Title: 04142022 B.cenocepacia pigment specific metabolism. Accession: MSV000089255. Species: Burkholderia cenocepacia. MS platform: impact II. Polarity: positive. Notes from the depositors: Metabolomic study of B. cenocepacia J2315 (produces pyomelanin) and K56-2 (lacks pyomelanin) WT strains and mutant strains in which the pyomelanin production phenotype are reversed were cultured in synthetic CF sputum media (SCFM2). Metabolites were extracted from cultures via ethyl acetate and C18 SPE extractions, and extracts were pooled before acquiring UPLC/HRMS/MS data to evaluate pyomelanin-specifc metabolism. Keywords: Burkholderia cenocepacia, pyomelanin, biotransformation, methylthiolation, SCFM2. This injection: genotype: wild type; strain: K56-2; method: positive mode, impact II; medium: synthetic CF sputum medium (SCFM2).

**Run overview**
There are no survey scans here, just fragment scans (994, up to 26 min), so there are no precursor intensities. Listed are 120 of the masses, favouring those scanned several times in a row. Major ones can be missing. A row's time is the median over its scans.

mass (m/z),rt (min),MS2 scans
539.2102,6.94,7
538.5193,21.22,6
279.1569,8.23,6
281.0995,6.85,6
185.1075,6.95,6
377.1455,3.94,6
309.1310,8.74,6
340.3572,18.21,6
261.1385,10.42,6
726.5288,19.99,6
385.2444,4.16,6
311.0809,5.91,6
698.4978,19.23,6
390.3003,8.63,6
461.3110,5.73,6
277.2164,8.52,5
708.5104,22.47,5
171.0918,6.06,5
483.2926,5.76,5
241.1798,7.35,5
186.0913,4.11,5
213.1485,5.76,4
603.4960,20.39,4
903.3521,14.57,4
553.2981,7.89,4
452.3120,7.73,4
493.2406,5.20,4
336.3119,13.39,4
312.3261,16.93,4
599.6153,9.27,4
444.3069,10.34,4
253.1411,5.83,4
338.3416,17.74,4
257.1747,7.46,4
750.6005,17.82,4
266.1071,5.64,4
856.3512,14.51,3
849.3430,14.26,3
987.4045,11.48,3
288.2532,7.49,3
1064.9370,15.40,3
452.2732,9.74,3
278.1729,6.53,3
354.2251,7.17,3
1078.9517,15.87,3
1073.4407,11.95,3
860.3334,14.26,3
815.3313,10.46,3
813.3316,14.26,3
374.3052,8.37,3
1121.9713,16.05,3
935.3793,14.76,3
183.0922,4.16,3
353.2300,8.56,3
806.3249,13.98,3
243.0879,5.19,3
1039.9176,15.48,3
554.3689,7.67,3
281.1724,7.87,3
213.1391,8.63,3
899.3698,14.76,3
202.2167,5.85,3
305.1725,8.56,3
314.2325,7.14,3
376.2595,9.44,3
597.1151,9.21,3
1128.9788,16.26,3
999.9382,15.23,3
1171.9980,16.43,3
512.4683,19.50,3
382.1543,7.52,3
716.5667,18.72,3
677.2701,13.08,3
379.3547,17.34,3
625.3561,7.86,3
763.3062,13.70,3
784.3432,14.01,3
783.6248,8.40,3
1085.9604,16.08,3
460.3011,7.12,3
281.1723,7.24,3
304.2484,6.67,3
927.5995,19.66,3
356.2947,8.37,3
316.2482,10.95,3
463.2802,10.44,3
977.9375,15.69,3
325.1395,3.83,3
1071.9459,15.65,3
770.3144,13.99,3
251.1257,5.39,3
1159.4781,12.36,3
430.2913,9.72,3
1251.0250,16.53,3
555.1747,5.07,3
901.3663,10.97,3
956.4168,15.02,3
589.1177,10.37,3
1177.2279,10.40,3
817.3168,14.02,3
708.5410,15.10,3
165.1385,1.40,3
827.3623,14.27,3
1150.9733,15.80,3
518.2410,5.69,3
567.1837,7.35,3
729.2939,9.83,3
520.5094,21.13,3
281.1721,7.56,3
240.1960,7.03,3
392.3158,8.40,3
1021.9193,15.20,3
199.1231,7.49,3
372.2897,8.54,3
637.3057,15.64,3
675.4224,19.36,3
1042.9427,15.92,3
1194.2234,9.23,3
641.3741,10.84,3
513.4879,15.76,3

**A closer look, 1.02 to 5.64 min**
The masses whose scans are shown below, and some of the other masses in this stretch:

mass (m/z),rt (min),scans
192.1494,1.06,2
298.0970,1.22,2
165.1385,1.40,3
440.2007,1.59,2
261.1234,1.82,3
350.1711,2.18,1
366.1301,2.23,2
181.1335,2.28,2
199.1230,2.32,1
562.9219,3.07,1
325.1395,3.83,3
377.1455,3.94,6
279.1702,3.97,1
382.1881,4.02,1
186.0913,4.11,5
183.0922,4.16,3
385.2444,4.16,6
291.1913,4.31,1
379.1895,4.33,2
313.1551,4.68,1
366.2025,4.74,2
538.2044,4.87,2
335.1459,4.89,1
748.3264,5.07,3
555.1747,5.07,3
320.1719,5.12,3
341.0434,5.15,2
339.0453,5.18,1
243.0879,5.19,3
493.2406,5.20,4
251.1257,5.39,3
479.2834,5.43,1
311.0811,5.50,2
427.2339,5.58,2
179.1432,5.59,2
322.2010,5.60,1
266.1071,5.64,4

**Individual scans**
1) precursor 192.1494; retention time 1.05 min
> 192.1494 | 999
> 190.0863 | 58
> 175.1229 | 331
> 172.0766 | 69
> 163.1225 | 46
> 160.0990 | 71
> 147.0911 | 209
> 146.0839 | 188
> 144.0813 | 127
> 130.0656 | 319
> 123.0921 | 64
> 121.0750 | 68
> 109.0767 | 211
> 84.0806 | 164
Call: Assigned product ions: 175.1229 C11H15N2+, 163.1225 C10H15N2+, 147.0911 C9H11N2+, 123.0921 C7H11N2+, 109.0767 C6H9N2+, 84.0806 C5H10N+. Likely formula C11H17N3 ([M+H]+, ion C11H18N3+).

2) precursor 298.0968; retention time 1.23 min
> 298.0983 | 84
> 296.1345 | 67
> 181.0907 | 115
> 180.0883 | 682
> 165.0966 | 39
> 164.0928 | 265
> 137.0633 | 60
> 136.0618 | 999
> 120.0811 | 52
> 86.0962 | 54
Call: Fragments: 180.0883 C7H10N5O+, 164.0928 C7H10N5+, 136.0618 C5H6N5+, 120.0811 C8H10N+, 86.0962 C5H12N+. Likely formula C11H15N5O3S ([M+H]+, ion C11H16N5O3S+).
Chance of each structure for C11H15N5O3S [M+H]+:
- 5'-methylthioadenosine, CSCC1OC(n2cnc3c(N)ncnc32)C(O)C1O: 0.26
- not listed: 0.74

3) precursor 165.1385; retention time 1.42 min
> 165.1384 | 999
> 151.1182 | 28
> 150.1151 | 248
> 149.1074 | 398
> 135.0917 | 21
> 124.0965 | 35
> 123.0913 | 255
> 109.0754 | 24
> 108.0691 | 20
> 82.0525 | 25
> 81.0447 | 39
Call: Assigned product ions: 149.1074 C9H13N2+, 135.0917 C8H11N2+, 123.0913 C7H11N2+, 109.0754 C6H9N2+, 81.0447 C4H5N2+. Likely formula C10H16N2 ([M+H]+, ion C10H17N2+).
Chance of each structure for C10H16N2 [M+H]+:
- CC(C)c1cnc2n1CCCC2: 0.07
- 2,5-Diisopropyl-pyrazine, CC(C)c1cnc(C(C)C)cn1: 0.04
- not listed: 0.89

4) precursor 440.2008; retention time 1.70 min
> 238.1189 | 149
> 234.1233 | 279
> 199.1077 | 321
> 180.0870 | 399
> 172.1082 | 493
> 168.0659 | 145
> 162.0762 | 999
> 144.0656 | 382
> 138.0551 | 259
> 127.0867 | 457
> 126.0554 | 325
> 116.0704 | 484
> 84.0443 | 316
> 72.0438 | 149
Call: By mass alone: 172.1082 C7H14N3O2+, 162.0762 C6H12NO4+, 144.0656 C6H10NO3+, 127.0867 C6H11N2O+, 116.0704 C5H10NO2+.

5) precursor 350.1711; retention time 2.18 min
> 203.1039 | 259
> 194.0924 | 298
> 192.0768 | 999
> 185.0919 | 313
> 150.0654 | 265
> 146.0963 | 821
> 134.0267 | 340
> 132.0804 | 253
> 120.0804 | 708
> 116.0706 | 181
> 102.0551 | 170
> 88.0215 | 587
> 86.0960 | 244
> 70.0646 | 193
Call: Fragments: 192.0768 C9H10N3O2+, 146.0963 C10H12N+. Best ion formula, uncertain: C17H24N3O5+.
Chance of each structure for C17H23N3O5 [M+H]+:
- Phe-Ser-Pro, NC(Cc1ccccc1)C(=O)NC(CO)C(=O)N1CCCC1C(=O)O: 0.20
- Ser-Phe-Pro, NC(CO)C(=O)NC(Cc1ccccc1)C(=O)N1CCCC1C(=O)O: 0.08
- Pro-Ser-Phe, O=C(O)C(Cc1ccccc1)NC(=O)C(CO)NC(=O)C1CCCN1: 0.06
- not listed: 0.66

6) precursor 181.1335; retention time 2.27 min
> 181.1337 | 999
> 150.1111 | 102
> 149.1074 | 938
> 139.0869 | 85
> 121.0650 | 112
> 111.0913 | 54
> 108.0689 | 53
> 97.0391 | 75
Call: Mass differences fit CH4O to 149.1074. Fragments: 149.1074 C9H13N2+, 139.0869 C7H11N2O+, 121.0650 C8H9O+, 111.0913 C6H11N2+, 97.0391 C4H5N2O+. Likely formula C10H16N2O ([M+H]+, ion C10H17N2O+).

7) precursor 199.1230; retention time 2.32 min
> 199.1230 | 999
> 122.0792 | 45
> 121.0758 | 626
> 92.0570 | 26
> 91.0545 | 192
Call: Peaks explained: 121.0758 C7H9N2+, 91.0545 C7H7+. Likely formula C13H14N2 ([M+H]+, ion C13H15N2+).

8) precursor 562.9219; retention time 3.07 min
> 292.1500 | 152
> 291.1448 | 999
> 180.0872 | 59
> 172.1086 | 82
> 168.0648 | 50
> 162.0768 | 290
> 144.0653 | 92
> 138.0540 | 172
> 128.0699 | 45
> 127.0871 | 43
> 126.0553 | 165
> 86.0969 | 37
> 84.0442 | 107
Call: By mass alone: 172.1086 C7H14N3O2+, 144.0653 C6H10NO3+, 126.0553 C6H8NO2+, 84.0442 C4H6NO+.

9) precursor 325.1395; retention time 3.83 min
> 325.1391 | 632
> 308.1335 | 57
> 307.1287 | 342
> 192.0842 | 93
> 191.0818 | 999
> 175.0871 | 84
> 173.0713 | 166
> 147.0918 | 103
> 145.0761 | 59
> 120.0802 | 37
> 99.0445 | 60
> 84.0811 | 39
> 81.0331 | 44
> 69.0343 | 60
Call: Mass differences fit H2O to 307.1287. Assigned ions: 307.1287 C15H19N2O5+, 191.0818 C10H11N2O2+, 173.0713 C10H9N2O+. Likely Quinoxalinedione + 2Methyl +, Cc1cc2[nH]c(=O)c(=O)n(CC(O)C(O)C(O)CO)c2cc1C (C15H20N2O6, [M+H]+). Likely class: Diazanaphthalenes.
Chance of each structure for C15H20N2O6 [M+H]+:
- Quinoxalinedione + 2Methyl +, Cc1cc2[nH]c(=O)c(=O)n(CC(O)C(O)C(O)CO)c2cc1C: 0.78
- Cc1cc2[nH]c(=O)c(=O)[nH]c2c(CC(O)C(O)C(O)CO)c1C: 0.05
- not listed: 0.17

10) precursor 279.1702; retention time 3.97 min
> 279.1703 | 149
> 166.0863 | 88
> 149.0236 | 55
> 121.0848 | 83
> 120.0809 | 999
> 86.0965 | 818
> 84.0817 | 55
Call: Marker ions: 120.0809 phenylalanine immonium, 86.0965 leucine/isoleucine immonium. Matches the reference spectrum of H-Leu-Phe-OH. Formula C15H22N2O3, ion [M+H]+, structure c1cccc(CC(NC(=O)C(N)CC(C)C)C(=O)O)c1. Alternative with the same formula: H-Phe-Leu-OH (CC(C)CC(NC(=O)C(N)Cc1ccccc1)C(=O)O).

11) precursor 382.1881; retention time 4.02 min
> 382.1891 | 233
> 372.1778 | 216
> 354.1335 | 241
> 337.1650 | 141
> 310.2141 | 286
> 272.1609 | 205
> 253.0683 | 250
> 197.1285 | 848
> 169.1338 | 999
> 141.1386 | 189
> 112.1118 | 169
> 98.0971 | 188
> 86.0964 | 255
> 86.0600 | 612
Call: By mass alone: 169.1338 C9H17N2O+, 141.1386 C8H17N2+, 112.1118 C7H14N+, 86.0964 C5H12N+, 86.0600 C4H8NO+. Often a marker: 86.0964 (leucine or isoleucine immonium); isomers are possible.

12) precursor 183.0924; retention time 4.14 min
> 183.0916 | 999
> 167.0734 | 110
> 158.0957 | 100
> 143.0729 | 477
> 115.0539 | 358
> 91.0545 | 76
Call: Peaks explained: 115.0539 C9H7+, 91.0545 C7H7+. Composition C12H11N2+; not identified further.

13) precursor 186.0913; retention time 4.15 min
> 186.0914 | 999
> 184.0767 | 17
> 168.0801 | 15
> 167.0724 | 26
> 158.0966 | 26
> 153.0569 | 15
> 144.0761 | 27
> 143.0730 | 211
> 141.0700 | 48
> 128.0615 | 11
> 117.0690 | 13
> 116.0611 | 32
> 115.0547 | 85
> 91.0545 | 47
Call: Assigned ions: 158.0966 C11H12N+, 141.0700 C11H9+, 115.0547 C9H7+, 91.0545 C7H7+. Likely formula C12H11NO ([M+H]+, ion C12H12NO+).

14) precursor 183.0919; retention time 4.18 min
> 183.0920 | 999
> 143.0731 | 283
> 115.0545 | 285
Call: Likely formula C12H10N2 ([M+H]+, ion C12H11N2+). This scan alone may not settle the call.
Chance of each structure for C12H10N2 [M+H]+:
- Harman, Cc1nccc2c1[nH]c1ccccc12: 0.10
- 2-methyl-1H-benzo[f]benzimidazole, Cc1nc2cc3ccccc3cc2[nH]1: 0.08
- 2-methyl-3H-benzo[e]benzimidazole, Cc1nc2c(ccc3ccccc32)[nH]1: 0.03
- not listed: 0.79

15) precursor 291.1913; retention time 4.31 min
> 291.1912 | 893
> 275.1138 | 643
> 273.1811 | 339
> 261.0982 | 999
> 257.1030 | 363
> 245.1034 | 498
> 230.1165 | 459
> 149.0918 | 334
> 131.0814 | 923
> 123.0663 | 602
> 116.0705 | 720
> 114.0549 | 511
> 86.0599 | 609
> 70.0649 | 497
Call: Mass differences fit H2O to 273.1811. Assigned product ions: 131.0814 C5H11N2O2+, 116.0705 C5H10NO2+, 114.0549 C5H8NO2+, 86.0599 C4H8NO+. Likely formula C13H26N2O5 ([M+H]+, ion C13H27N2O5+).

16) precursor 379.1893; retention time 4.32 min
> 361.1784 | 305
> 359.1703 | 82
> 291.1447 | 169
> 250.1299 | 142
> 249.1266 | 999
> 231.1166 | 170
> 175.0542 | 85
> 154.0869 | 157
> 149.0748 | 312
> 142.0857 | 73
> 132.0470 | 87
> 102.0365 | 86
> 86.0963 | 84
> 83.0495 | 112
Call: Fragments: 361.1784 C16H29N2O5S+, 249.1266 C10H21N2O3S+, 149.0748 C5H13N2OS+. Likely formula C16H30N2O6S ([M+H]+, ion C16H31N2O6S+).

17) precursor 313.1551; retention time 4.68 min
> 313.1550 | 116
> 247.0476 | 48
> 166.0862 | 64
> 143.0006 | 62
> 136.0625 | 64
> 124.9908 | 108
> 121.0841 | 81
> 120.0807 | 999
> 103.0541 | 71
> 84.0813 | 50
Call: Fragment formulas: 166.0862 C9H12NO2+, 120.0807 C8H10N+, 103.0541 C8H7+, 84.0813 C5H10N+. [M+H]+ of C18H20N2O3: Phe-Phe, NC(Cc1ccccc1)C(=O)NC(Cc1ccccc1)C(=O)O, or an isomer much like it.

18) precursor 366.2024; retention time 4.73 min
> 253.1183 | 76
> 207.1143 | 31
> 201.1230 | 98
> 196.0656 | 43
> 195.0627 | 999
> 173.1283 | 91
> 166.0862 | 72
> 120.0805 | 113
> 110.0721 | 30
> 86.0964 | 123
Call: Fragments: 253.1183 C12H17N2O4+, 201.1230 C9H17N2O3+, 173.1283 C8H17N2O2+, 166.0862 C9H12NO2+, 120.0805 C8H10N+, 86.0964 C5H12N+. Composition C18H28N3O5+; not identified further.

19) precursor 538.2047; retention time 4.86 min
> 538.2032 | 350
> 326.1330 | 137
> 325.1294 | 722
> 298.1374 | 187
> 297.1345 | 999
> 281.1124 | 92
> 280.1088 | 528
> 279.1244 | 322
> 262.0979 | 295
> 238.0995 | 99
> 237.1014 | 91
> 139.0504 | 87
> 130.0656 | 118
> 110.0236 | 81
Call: By mass alone: 139.0504 C6H7N2O2+, 130.0656 C9H8N+, 110.0236 C5H4NO2+.

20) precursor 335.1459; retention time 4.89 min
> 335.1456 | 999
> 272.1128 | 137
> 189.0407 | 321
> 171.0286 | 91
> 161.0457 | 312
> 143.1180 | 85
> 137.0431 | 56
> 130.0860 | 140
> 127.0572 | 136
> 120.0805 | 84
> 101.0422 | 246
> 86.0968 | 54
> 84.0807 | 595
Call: Peaks explained: 189.0407 C8H13OS2+, 161.0457 C7H13S2+, 101.0422 C5H9S+, 84.0807 C5H10N+. Tentatively Lipoyllysine, NC(CCCCNC(=O)CCCCC1CCSS1)C(=O)O (C14H26N2O3S2, [M+H]+). Likely class: Dithiolanes.
Chance of each structure for C14H26N2O3S2 [M+H]+:
- Lipoyllysine, NC(CCCCNC(=O)CCCCC1CCSS1)C(=O)O: 0.56
- not listed: 0.44

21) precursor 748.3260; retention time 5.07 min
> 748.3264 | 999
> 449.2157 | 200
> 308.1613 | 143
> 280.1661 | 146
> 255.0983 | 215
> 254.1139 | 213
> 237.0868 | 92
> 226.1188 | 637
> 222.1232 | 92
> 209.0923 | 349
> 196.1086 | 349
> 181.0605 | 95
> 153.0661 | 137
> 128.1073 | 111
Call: By mass alone: 153.0661 C7H9N2O2+, 128.1073 C7H14NO+. Ranked ion formulas (unconfirmed): C34H51N3NaO14+, score 0.46.

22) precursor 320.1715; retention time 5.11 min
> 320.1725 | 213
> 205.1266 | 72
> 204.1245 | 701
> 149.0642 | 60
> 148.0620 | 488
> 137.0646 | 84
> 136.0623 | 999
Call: Assigned product ions: 204.1245 C10H14N5+, 148.0620 C6H6N5+, 136.0623 C5H6N5+. Likely formula C15H21N5O3 ([M+H]+, ion C15H22N5O3+).

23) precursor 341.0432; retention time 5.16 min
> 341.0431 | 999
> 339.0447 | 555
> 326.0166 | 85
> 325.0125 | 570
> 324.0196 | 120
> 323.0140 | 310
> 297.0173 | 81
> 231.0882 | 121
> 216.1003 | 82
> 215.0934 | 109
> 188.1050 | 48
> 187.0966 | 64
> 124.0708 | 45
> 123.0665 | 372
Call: By mass alone: 123.0665 C5H7N4+.

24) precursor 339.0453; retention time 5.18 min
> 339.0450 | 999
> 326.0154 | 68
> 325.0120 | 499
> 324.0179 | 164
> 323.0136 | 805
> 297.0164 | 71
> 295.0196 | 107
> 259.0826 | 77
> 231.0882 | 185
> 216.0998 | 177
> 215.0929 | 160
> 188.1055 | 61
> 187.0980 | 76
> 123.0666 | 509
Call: Assigned ions: 323.0136 C12H12BrN4O2+, 295.0196 C11H12BrN4O+, 231.0882 C11H11N4O2+, 215.0929 C11H11N4O+, 187.0980 C10H11N4+, 123.0666 C5H7N4+. Likely Brodimoprim, COc1cc(Cc2cnc(N)nc2N)cc(OC)c1Br (C13H15BrN4O2, [M+H]+). Likely class: Phenol ethers.
Chance of each structure for C13H15BrN4O2 [M+H]+:
- Brodimoprim, COc1cc(Cc2cnc(N)nc2N)cc(OC)c1Br: 0.78
- COc1cc(Cc2cnc(N)nc2N)cc(Br)c1OC: 0.12
- not listed: 0.10

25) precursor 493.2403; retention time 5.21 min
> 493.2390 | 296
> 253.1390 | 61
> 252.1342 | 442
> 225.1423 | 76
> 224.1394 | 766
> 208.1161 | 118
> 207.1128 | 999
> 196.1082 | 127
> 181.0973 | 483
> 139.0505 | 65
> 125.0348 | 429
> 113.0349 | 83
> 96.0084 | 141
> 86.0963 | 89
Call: Assigned ions: 252.1342 C12H18N3O3+, 224.1394 C11H18N3O2+, 207.1128 C11H15N2O2+, 181.0973 C9H13N2O2+. Best ion formula, uncertain: C22H33N6O7+.

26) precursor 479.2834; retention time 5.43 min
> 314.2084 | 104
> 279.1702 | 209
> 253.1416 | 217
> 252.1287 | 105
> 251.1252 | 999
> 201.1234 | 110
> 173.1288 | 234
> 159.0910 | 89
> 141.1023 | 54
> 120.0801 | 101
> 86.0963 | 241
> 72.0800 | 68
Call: By mass alone: 173.1288 C8H17N2O2+, 141.1023 C7H13N2O+, 86.0963 C5H12N+. Often a marker: 86.0963 (leucine or isoleucine immonium); isomers are possible.

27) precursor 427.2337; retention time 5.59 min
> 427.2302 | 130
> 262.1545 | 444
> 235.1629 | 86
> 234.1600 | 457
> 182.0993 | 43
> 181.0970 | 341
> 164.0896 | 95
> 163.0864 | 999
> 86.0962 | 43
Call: Ranked ion formulas (unconfirmed): C23H31N4O4+, score 0.61. Top candidate: [M+H]+ of C23H30N4O4. If C23H31N4O4+: peaks explained: 234.1600 C13H20N3O+, 163.0864 C9H11N2O+.

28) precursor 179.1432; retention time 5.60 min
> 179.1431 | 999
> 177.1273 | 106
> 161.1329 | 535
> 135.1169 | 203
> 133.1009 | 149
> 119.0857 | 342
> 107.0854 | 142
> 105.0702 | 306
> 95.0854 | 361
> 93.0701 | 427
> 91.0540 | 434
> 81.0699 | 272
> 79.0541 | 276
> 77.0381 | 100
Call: Assigned product ions: 161.1329 C12H17+, 119.0857 C9H11+, 105.0702 C8H9+, 95.0854 C7H11+, 93.0701 C7H9+, 91.0540 C7H7+. Composition C12H19O+; not identified further.

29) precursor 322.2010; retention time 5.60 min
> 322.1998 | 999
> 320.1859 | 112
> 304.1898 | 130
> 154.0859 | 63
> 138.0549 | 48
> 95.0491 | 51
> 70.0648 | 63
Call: Peaks explained: 304.1898 C18H26NO3+, 154.0859 C8H12NO2+. Composition C18H28NO4+; not identified further.
Chance of each structure for C18H27NO4 [M+H]+:
- COC1CCC2CC3N(C)CCC45C(OC1C24)C(=O)CCC35O: 0.15
- not listed: 0.85

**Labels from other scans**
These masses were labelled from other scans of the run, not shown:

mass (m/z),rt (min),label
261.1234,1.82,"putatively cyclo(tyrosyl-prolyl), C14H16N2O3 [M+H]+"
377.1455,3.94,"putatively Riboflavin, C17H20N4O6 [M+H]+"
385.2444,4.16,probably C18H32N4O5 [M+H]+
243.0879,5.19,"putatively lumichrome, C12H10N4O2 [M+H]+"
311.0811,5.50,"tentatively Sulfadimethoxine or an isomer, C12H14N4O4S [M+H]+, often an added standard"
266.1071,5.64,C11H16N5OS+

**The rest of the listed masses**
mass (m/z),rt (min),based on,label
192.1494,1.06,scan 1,probably C11H17N3 [M+H]+
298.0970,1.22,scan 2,probably C11H15N5O3S [M+H]+
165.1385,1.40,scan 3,probably C10H16N2 [M+H]+
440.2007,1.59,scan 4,not assigned
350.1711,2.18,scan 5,tentatively C17H24N3O5+
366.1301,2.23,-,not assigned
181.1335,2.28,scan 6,probably C10H16N2O [M+H]+
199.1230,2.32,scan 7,probably C13H14N2 [M+H]+
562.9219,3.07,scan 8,not assigned
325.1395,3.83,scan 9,"likely Quinoxalinedione + 2Methyl +, C15H20N2O6 [M+H]+"
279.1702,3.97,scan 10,"putatively H-Leu-Phe-OH or an isomer, C15H22N2O3 [M+H]+"
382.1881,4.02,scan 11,not assigned
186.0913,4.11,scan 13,probably C12H11NO [M+H]+
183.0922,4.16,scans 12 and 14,probably C12H10N2 [M+H]+
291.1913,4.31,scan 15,probably C13H26N2O5 [M+H]+
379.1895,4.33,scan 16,probably C16H30N2O6S [M+H]+
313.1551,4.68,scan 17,"Phe-Phe or an isomer, C18H20N2O3 [M+H]+"
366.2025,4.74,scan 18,probably C18H28N3O5+
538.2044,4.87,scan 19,not assigned
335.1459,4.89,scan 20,"tentatively Lipoyllysine, C14H26N2O3S2 [M+H]+"
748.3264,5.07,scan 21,not assigned
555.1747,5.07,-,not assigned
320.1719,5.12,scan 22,probably C15H21N5O3 [M+H]+
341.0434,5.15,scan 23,not assigned
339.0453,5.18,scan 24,"likely Brodimoprim, C13H15BrN4O2 [M+H]+"
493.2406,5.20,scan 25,tentatively C22H33N6O7+
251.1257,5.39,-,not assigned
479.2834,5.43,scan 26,not assigned
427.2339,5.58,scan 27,not assigned
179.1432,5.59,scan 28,C12H19O+
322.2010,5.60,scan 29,C18H28NO4+